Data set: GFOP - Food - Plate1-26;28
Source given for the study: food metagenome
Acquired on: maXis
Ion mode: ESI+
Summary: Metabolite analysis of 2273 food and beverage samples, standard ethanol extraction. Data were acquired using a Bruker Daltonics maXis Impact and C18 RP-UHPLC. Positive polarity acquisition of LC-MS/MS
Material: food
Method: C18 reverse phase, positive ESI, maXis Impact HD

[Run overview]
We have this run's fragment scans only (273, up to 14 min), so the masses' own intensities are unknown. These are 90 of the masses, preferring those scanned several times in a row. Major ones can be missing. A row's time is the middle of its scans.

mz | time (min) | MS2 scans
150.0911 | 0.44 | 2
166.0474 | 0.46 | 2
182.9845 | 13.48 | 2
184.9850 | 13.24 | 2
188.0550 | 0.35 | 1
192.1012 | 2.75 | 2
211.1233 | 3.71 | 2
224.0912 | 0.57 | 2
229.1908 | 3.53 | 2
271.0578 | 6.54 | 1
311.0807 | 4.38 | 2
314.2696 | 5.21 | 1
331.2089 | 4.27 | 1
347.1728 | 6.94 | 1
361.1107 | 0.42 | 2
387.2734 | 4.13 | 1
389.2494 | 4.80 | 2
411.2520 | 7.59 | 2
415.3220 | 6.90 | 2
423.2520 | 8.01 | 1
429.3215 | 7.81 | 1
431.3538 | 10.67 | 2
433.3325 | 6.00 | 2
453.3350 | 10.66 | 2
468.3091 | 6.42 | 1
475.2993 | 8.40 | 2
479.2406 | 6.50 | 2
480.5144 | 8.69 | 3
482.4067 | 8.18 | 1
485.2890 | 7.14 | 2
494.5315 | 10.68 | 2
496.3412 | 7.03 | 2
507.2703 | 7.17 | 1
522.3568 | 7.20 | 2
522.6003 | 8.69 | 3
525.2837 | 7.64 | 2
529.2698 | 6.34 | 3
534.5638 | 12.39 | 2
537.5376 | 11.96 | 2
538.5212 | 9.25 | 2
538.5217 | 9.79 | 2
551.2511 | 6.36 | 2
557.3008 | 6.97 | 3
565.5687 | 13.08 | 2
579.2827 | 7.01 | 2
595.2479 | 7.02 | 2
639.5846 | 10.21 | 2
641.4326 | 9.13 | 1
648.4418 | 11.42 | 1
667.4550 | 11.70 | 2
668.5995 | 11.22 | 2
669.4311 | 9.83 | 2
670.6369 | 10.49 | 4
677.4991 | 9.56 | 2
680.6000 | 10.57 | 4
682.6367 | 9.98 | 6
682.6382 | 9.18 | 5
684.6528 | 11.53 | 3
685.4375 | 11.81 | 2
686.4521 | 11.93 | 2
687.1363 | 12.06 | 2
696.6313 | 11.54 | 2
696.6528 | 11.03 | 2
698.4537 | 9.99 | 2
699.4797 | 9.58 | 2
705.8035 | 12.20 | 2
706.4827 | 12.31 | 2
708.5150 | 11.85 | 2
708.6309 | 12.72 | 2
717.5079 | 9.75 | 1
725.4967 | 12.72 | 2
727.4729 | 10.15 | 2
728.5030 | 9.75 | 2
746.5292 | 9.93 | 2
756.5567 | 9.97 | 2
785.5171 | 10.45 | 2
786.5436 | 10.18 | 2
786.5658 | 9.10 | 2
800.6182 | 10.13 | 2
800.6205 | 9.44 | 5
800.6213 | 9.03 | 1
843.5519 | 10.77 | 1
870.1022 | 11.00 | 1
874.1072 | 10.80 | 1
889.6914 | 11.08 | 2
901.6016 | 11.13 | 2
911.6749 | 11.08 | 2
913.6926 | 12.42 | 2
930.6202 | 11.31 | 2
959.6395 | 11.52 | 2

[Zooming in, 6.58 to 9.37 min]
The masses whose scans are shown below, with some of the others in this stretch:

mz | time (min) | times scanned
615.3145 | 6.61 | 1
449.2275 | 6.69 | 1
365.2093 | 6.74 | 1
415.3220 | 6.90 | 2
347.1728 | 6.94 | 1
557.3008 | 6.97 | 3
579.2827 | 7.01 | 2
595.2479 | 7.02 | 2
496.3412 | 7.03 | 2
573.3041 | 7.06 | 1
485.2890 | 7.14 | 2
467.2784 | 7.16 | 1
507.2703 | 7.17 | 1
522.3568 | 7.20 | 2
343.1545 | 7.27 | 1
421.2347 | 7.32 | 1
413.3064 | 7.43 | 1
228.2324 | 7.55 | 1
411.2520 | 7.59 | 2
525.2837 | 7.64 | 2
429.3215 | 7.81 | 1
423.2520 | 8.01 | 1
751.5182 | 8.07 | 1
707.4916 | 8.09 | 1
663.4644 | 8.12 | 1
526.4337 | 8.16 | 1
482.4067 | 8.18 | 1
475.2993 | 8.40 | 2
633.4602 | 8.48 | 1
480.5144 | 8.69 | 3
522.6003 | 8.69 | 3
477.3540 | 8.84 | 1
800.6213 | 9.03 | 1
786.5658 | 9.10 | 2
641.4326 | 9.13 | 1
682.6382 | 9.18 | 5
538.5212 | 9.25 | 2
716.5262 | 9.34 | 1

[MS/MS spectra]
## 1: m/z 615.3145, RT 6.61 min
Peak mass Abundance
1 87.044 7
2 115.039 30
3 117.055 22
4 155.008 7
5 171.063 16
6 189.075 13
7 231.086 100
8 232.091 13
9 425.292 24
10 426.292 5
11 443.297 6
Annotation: Low-mass fragments fit 117.055 C5H9O3+, 115.039 C5H7O3+, 87.044 C4H7O2+. Ranked ion formulas (unconfirmed): C32H48NaO10+, score 0.21.

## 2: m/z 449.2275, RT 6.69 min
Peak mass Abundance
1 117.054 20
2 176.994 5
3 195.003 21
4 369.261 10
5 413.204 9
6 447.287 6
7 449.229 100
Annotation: Mass differences fit 2 H2O to 413.204, HPO3 to 369.261. A weak lead: LPA 16:0;O, C19H39O8P, [M+Na]+.

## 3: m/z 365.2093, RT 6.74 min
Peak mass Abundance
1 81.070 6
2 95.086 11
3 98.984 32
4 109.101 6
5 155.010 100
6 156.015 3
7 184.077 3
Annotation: Tentative composition C17H34O6P+.

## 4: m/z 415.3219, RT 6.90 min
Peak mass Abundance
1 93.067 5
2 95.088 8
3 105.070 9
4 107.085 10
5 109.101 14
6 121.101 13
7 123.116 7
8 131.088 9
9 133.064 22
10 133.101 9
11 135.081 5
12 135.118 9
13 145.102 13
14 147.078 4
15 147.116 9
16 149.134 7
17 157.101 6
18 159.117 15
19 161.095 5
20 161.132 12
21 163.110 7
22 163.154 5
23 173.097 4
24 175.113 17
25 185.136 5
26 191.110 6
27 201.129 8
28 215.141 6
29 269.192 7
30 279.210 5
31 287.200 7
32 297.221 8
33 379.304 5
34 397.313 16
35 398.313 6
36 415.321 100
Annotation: Ion formula C27H43O3+; adduct and structure open. Class: Steroids and steroid derivatives.
Possible structures for C27H42O3 [M+H]+ (probability): 3beta-hydroxycholest-5-en-7-one-26-al, CC(C=O)CCCC(C)C1CCC2C3C(=O)C=C4CC(O)CCC4(C)C3CCC12C: 30%; CC(C)CC(=O)CC(C)C1CCC2C3=CC(=O)C4CC(O)CCC4(C)C3CCC21C: 13%; CC(C=CCC(C)(C)O)C1CCC2C3C(=O)C=C4CC(O)CCC4(C)C3CCC12C: 6%; C=C(C)C(O)CCC(C)C1CCC2C3C(=O)C=C4CC(O)CCC4(C)C3CCC12C: 4%; something else: 47%

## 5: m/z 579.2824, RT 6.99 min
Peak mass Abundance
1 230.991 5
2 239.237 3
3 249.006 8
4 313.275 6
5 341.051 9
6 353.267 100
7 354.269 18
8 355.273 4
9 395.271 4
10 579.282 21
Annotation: Likely the lipid SQMG 16:0 (C25H48O11S, [M+Na]+).

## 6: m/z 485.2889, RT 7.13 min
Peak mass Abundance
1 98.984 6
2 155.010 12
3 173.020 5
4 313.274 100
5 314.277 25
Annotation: Lipid LPG 16:0 (C22H45O9P, [M+H]+), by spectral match. Belongs to lysophosphatidylglycerol.

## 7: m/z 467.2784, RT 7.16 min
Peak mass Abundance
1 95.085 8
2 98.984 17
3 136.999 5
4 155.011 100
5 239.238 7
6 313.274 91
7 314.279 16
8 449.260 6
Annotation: Appears at about the same time as scan 6, and the two masses fit one molecule, C22H45O9P, as [M+H]+ there and [M+H-H2O]+ here. So this ion is probably C22H44O8P+.

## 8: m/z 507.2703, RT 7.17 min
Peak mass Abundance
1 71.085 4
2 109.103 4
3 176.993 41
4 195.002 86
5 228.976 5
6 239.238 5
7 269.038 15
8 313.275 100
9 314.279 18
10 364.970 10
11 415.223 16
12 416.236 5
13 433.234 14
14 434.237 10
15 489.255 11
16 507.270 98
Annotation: Elutes with scan 6, and the two masses fit one molecule, C22H45O9P, as [M+H]+ there and [M+Na]+ here. Lipid LPG 16:0 (C22H45O9P, [M+Na]+); chains and positions are not fixed.

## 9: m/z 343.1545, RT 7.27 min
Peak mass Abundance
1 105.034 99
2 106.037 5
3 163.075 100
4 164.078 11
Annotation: [M+H]+ of C20H22O5; best candidate, uncertain: Di(propylene glycol) dibenzoate, CC(COCC(C)OC(=O)c1ccccc1)OC(=O)c1ccccc1. Class: Benzene and substituted derivatives.
Possible structures for C20H22O5 [M+H]+ (probability): Di(propylene glycol) dibenzoate, CC(COCC(C)OC(=O)c1ccccc1)OC(=O)c1ccccc1: 61%; 2-(2-benzoyloxypropoxy)propyl benzoate, CC(COC(=O)c1ccccc1)OCC(C)OC(=O)c1ccccc1: 11%; 3-(3-benzoyloxypropoxy)propyl benzoate, O=C(OCCCOCCCOC(=O)c1ccccc1)c1ccccc1: 10%; 2-(1-benzoyloxypropan-2-yloxy)propyl benzoate, CC(COC(=O)c1ccccc1)OC(C)COC(=O)c1ccccc1: 9%; something else: 9%

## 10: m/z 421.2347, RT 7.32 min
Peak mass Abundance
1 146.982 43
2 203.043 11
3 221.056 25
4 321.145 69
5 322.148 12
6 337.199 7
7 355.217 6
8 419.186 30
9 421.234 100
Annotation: C18H39NaO7P+; most likely C18H39O7P as [M+Na]+. No structure assigned. Class: Organic phosphoric acids and derivatives.
Possible structures for C18H39O7P [M+Na]+ (probability): Tri(butoxyethyl)phosphate, CCCCOCCOP(=O)(OCCOCCCC)OCCOCCCC: 17%; something else: 83%

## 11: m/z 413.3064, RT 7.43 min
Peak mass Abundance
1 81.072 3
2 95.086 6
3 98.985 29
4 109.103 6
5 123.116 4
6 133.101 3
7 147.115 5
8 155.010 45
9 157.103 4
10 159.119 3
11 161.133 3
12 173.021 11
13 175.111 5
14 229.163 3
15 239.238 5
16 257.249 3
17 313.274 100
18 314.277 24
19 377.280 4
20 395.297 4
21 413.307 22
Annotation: Tentative composition C27H41O3+.

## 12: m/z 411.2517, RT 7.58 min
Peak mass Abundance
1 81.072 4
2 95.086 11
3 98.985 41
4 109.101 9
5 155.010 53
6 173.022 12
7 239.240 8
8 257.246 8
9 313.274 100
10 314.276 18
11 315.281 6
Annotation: Mass differences fit H3PO4 to 313.274. Likely the lipid LPA 16:0 (C19H39O7P, [M+H]+).

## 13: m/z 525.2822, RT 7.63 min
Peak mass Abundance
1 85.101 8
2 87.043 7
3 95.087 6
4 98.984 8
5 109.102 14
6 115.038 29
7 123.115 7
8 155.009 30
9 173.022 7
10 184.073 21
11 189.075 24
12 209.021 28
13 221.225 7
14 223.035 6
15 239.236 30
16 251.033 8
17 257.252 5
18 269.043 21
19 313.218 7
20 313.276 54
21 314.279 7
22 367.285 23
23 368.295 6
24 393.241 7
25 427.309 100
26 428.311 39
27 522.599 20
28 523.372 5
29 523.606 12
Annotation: Tentative composition C24H46O10P+.

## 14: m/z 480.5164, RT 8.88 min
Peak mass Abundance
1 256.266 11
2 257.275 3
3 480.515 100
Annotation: Tentative composition C32H66NO+. A better scan would help confirm this.

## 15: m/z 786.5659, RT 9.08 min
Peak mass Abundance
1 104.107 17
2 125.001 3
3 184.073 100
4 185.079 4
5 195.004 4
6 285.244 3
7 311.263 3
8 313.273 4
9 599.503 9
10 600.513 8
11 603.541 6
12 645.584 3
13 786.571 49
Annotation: Tentative composition C43H81NO9P+.

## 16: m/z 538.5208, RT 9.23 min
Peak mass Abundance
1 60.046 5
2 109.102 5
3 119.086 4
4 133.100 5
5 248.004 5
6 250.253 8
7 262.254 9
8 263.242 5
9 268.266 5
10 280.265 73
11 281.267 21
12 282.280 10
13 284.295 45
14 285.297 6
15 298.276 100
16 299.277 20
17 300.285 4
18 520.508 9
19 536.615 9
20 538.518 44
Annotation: Likely the lipid Cer 34:1;O2 (C34H67NO3, [M+H]+).

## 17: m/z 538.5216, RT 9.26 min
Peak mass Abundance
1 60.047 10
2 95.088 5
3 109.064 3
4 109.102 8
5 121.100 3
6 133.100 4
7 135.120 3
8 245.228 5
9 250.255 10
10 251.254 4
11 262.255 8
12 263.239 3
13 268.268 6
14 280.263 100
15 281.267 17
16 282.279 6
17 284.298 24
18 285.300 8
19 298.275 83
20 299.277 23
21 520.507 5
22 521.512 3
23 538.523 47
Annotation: Low-mass fragments fit 109.102 C8H13+. Ranked ion formulas (unconfirmed): C34H68NO3+, score 0.89. Top candidate: [M+H]+ of C34H67NO3.

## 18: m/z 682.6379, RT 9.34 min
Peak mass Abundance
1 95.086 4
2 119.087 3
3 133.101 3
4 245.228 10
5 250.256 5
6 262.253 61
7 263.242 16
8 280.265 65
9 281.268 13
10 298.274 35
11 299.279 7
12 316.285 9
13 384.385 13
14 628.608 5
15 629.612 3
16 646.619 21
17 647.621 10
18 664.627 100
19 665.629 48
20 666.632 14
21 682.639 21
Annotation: C42H84NO5+; most likely C42H83NO5 as [M+H]+. No structure assigned. Class: Sphingolipids.

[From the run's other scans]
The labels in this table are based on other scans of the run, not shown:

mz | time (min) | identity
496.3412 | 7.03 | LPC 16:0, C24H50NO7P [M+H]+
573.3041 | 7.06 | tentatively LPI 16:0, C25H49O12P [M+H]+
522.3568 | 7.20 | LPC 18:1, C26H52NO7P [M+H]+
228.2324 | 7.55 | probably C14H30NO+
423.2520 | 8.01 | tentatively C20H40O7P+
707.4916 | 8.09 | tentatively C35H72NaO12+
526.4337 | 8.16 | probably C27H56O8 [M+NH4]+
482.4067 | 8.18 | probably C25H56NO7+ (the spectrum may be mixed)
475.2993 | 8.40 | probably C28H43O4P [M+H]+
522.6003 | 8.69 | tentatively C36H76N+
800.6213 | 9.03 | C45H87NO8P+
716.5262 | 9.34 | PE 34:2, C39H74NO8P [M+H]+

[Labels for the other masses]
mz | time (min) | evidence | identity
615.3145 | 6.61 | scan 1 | unknown
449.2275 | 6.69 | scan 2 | tentatively LPA 16:0;O, C19H39O8P [M+Na]+
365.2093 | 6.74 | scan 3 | tentatively C17H34O6P+
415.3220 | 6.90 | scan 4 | C27H43O3+
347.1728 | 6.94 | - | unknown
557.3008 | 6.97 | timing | probably [M+H]+ of the molecule that gives 579.2827 (likely SQMG 16:0)
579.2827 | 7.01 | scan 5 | likely SQMG 16:0, C25H48O11S [M+Na]+
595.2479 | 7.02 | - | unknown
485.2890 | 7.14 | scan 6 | putatively LPG 16:0, C22H45O9P [M+H]+
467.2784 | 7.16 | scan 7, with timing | probably [M+H-H2O]+ of the molecule that gives 485.2890 (putatively LPG 16:0)
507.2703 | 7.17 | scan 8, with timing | probably [M+Na]+ of the molecule that gives 485.2890 (putatively LPG 16:0)
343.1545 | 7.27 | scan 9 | tentatively Di(propylene glycol) dibenzoate, C20H22O5 [M+H]+, usually a lab contaminant
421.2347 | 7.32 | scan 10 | probably C18H39O7P [M+Na]+
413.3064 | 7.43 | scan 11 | tentatively C27H41O3+
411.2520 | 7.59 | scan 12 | likely LPA 16:0, C19H39O7P [M+H]+
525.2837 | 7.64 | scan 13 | tentatively C24H46O10P+
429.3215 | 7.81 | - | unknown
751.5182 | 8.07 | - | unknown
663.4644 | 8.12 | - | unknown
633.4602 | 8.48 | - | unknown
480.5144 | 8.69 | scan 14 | tentatively C32H66NO+
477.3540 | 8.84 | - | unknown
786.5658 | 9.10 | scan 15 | tentatively C43H81NO9P+
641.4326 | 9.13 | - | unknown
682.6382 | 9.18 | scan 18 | probably C42H83NO5 [M+H]+
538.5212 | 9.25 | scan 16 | likely Cer 34:1;O2, C34H67NO3 [M+H]+

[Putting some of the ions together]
- At 7.01 min, 2 masses probably come from one molecule, likely SQMG 16:0 (C25H48O11S): 579.2827 [M+Na]+ and 557.3008 [M+H]+.
- At 7.14 min, 3 masses probably come from one molecule, putatively LPG 16:0 (C22H45O9P): 485.2890 [M+H]+, 507.2703 [M+Na]+ and 467.2784 [M+H-H2O]+.